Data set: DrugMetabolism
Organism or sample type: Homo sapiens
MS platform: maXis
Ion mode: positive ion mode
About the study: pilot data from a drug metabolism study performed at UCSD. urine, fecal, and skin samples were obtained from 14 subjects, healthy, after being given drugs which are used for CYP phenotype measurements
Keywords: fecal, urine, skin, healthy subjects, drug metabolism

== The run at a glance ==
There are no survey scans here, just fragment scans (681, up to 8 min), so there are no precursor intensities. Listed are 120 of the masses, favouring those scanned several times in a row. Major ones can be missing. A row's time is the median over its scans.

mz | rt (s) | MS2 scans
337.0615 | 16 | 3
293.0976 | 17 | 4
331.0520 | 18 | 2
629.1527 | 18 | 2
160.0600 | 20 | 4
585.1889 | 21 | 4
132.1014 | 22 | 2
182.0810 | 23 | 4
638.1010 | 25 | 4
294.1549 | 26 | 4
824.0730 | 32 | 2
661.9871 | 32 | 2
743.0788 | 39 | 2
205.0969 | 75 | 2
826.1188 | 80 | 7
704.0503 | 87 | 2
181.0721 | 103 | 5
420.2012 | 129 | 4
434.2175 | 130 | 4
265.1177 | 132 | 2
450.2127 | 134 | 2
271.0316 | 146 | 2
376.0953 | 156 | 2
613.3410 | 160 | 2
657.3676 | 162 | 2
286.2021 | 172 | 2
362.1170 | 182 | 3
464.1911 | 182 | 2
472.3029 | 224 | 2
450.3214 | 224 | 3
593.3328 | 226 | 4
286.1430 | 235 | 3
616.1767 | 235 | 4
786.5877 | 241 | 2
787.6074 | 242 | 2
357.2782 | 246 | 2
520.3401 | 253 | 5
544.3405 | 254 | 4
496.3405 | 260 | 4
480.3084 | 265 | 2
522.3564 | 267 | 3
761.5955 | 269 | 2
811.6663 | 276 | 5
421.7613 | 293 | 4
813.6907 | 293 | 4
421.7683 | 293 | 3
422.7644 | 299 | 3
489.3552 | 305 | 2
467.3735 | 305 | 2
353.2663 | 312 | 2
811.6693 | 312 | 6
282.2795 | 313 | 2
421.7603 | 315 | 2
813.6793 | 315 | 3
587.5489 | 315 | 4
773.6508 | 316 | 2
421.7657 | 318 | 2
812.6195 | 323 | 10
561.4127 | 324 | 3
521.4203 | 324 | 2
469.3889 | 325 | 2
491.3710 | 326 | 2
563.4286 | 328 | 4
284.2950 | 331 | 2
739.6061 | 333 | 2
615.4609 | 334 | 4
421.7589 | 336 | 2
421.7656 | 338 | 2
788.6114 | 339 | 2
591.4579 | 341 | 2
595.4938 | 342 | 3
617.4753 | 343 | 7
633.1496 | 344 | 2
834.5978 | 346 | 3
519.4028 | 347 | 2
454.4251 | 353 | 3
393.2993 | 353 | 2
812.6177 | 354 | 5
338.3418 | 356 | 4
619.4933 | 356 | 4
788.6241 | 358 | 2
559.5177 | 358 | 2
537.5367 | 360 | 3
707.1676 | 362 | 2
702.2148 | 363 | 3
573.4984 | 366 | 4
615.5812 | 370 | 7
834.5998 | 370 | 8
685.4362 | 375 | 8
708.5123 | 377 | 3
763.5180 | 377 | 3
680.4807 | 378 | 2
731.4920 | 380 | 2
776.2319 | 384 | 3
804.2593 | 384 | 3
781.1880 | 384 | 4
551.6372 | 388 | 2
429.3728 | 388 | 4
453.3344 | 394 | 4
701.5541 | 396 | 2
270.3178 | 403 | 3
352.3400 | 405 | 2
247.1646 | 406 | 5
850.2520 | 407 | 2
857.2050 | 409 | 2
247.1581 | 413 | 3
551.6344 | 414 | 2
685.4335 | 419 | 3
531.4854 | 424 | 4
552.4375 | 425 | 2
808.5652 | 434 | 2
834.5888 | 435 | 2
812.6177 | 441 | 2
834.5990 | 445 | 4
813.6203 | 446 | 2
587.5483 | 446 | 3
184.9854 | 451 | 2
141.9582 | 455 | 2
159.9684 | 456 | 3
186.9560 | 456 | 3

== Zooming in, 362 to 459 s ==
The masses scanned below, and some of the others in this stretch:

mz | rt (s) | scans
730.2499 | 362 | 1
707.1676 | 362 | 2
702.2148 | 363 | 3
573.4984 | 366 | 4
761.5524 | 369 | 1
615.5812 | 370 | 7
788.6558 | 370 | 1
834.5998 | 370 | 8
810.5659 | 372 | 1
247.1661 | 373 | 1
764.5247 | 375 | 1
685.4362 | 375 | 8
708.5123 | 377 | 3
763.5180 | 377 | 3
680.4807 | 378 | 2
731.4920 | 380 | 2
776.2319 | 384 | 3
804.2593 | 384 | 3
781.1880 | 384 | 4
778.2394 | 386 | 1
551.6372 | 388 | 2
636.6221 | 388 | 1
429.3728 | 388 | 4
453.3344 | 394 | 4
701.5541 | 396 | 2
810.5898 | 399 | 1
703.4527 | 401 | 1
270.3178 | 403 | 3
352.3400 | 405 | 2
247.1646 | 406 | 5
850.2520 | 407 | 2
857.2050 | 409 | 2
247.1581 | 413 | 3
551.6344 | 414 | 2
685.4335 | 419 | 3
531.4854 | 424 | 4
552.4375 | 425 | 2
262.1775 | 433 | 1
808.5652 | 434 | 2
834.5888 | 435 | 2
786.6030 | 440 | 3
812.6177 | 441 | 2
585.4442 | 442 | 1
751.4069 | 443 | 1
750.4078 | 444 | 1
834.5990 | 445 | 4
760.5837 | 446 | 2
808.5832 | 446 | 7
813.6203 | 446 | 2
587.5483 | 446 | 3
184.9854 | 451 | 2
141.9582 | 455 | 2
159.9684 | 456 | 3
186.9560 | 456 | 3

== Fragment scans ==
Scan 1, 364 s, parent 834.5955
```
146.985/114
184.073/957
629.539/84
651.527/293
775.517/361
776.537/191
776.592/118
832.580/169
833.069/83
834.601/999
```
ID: Ion formula C46H86NNaO8P+; adduct and structure open. Another ion of the same compound would help confirm this. (p = 0.96).
Assigned peaks: m/z 834.601 C46H86NNaO8P+ (precursor); m/z 775.517 C43H77NaO8P+ (loss of C3H9N); m/z 146.985 C4H4O4P+

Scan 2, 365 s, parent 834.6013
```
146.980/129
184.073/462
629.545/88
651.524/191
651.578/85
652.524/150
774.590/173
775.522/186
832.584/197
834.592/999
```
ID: Ion formula C46H86NNaO8P+; adduct and structure open. Another ion of the same compound would help confirm this. (p = 0.95).
Assigned peaks: m/z 834.592 C46H86NNaO8P+ (precursor); m/z 775.522 C43H77NaO8P+ (loss of C3H9N); m/z 146.980 C2H5NaO4P+

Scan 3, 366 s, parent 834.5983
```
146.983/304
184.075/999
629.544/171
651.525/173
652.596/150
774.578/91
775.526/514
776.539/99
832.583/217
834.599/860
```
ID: Ion formula C46H86NNaO8P+; adduct and structure open. Another ion of the same compound would help confirm this. (p = 0.93).
Assigned peaks: m/z 834.599 C46H86NNaO8P+ (precursor); m/z 775.526 C43H77NaO8P+ (loss of C3H9N); m/z 146.983 C4H4O4P+

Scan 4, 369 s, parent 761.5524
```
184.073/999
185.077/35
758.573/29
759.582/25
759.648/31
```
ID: Tentatively the lipid SM 39:7;O2 (C44H77N2O6P, [M+H]+). (p = 0.53)

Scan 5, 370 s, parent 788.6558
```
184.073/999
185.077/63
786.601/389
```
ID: Likely formula C45H90NO7P ([M+H]+, ion C45H91NO7P+). (p = 0.96) Likely class: Glycerophospholipids.

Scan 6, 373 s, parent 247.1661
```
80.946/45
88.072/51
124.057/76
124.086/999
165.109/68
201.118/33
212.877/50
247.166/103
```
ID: Ion formula C12H19N6+; adduct and structure open. (p = 0.92).
Assigned peaks: m/z 247.166 C12H19N6+ (precursor); m/z 124.086 C6H10N3+ (loss of C6H9N3)

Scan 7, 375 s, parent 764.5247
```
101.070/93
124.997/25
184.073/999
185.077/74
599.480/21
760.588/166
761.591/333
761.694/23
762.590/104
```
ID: Ion formula C43H75NO8P+; adduct and structure open. (p = 0.92)

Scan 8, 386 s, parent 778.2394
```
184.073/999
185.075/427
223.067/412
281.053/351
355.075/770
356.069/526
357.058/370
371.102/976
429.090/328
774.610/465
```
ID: No formula scored well. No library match.

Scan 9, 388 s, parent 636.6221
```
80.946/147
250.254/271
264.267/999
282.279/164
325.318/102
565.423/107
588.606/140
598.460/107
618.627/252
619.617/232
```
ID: Formula candidates: C41H82NO3+, score 0.25. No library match.

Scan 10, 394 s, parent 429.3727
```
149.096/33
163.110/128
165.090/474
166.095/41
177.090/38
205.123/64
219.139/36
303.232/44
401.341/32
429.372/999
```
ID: Ion formula C29H49O2+; adduct and structure open. (p = 0.99).
Assigned peaks: m/z 429.372 C29H49O2+ (precursor); m/z 401.341 C27H45O2+ (loss of C2H4); m/z 303.232 C20H31O2+ (loss of C9H18); m/z 219.139 C14H19O2+; m/z 205.123 C13H17O2+; m/z 177.090 C11H13O2+; m/z 165.090 C10H13O2+; m/z 163.110 C11H15O+; m/z 149.096 C10H13O+
Chance of each structure: Cc1c(C)c2c(c(C)c1O)C=CC(C)(CCCC(C)CCCC(C)CCCC(C)C)O2 as [M+H]+ 0.12; Tocopherylquinone, CC1=C(C)C(=O)C(CCC(C)(O)CCCC(C)CCCC(C)CCCC(C)C)=C(C)C1=O as [M+H-H2O]+ 0.09; Cc1c(C)c2c(c(C)c1O)CCC(C)(CCCC(C)CCCC(C)CCCC(C)(C)O)O2 as [M+H-H2O]+ 0.04; 13-hydroxy-alpha-tocopherol, Cc1c(C)c2c(c(C)c1O)CCC(C)(CCCC(C)CCCC(C)CCCC(C)CO)O2 as [M+H-H2O]+ 0.03; not listed 0.72

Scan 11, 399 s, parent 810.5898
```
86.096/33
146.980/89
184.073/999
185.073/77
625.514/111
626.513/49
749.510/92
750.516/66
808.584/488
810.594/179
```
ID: Likely formula C46H84NO8P ([M+H]+, ion C46H85NO8P+). (p = 0.93)

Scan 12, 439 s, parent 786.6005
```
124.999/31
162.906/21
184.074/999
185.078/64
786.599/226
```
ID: Lipid: PC 36:2 (C44H84NO8P, [M+H]+).

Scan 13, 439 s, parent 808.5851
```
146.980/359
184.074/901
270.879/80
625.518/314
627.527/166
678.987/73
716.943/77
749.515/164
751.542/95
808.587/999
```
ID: Ion formula C44H84NNaO8P+; adduct and structure open. Another ion of the same compound would help confirm this. (p = 0.98).
Assigned peaks: m/z 808.587 C44H84NNaO8P+ (precursor); m/z 146.980 C2H5NaO4P+

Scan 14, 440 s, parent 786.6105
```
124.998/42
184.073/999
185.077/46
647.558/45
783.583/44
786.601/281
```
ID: Ion formula C44H85NO8P+; adduct and structure open. (p = 1.00).
Assigned peaks: m/z 786.601 C44H85NO8P+ (precursor); m/z 647.558 C41H75O5+ (loss of C3H10NO3P); m/z 124.998 C2H6O4P+

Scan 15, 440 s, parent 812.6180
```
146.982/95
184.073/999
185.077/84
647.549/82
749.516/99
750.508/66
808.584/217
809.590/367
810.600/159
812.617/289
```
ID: Lipid PC 38:3 (C46H86NO8P, [M+H]+); chains and positions are not fixed. (p = 0.93).
Assigned peaks: m/z 812.617 C46H87NO8P+ (precursor); m/z 146.982 C4H4O4P+

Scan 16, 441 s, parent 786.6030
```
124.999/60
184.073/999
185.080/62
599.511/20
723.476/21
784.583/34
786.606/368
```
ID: PC 36:2, C44H84NO8P, [M+H]+; phosphatidylcholine by its class-specific fragments.
Assigned peaks: m/z 786.606 C44H85NO8P+ (precursor); m/z 185.080 C9H13O4+; m/z 124.999 C2H6O4P+

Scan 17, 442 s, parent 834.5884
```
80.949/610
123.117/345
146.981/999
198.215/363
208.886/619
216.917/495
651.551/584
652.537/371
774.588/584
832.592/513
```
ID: Tentative composition C48H83NO8P+. The selected precursor is its M+2 isotope peak.

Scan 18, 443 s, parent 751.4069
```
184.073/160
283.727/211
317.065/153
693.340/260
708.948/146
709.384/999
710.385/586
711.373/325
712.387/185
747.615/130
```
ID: No formula scored well. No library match.

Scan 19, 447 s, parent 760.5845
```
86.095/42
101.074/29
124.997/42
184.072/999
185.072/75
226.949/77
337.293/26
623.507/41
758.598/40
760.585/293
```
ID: Level 3: PC 34:1 | C42H82NO8P | [M+H]+.
Assigned peaks: m/z 760.585 C42H83NO8P+ (precursor); m/z 86.095 C5H12N+

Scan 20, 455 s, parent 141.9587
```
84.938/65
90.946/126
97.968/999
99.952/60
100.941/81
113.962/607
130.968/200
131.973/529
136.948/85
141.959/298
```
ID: Likely inorganic or metal-containing ion. (p = 0.80)

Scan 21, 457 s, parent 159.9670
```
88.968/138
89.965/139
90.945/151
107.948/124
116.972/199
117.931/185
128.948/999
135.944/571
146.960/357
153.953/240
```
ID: Likely inorganic or metal-containing ion. A better scan would help confirm this. (p = 0.78)

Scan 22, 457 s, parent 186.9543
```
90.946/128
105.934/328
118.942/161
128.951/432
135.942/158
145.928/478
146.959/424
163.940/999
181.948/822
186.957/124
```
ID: Likely inorganic or metal-containing ion. (p = 0.80)

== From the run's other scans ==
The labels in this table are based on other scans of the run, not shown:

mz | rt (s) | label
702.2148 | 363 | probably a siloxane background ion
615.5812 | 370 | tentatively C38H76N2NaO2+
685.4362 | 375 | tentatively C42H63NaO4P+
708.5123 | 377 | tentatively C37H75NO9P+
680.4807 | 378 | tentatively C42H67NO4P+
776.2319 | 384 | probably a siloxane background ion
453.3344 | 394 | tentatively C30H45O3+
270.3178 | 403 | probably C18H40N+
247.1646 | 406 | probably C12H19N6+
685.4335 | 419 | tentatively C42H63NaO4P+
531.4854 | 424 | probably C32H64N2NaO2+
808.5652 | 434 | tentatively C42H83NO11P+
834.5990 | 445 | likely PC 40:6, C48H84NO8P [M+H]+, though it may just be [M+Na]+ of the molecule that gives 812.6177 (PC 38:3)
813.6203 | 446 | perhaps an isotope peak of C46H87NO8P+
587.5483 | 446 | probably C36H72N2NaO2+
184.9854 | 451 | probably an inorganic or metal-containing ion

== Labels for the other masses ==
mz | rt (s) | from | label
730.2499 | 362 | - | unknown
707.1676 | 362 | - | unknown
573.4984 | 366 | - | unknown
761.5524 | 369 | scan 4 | tentatively SM 39:7;O2, C44H77N2O6P [M+H]+
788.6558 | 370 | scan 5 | probably C45H90NO7P [M+H]+
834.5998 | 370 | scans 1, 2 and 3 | probably C46H86NNaO8P+
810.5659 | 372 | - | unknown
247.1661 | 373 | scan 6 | C12H19N6+
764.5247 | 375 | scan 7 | C43H75NO8P+
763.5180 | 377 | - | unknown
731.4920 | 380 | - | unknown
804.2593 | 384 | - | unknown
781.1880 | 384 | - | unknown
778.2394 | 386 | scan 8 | unknown
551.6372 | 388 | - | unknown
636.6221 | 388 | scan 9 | unknown
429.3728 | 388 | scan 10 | C29H49O2+
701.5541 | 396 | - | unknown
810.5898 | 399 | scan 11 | probably C46H84NO8P [M+H]+
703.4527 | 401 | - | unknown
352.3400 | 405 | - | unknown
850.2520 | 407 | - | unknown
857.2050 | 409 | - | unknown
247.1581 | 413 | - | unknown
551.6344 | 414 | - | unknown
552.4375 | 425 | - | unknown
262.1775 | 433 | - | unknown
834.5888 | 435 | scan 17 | perhaps an isotope peak of C48H83NO8P+
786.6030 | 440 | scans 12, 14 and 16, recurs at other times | PC 36:2, C44H84NO8P [M+H]+ (perhaps background, or a peak's tail)
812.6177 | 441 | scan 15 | PC 38:3, C46H86NO8P [M+H]+
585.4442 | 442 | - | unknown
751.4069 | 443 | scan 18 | unknown
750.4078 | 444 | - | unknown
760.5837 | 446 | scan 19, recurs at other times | PC 34:1, C42H82NO8P [M+H]+ (perhaps background, or a peak's tail)
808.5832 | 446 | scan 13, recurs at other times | probably C44H84NNaO8P+ (perhaps background, or a peak's tail)
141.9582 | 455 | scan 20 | probably an inorganic or metal-containing ion
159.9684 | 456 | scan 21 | probably an inorganic or metal-containing ion
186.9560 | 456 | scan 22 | probably an inorganic or metal-containing ion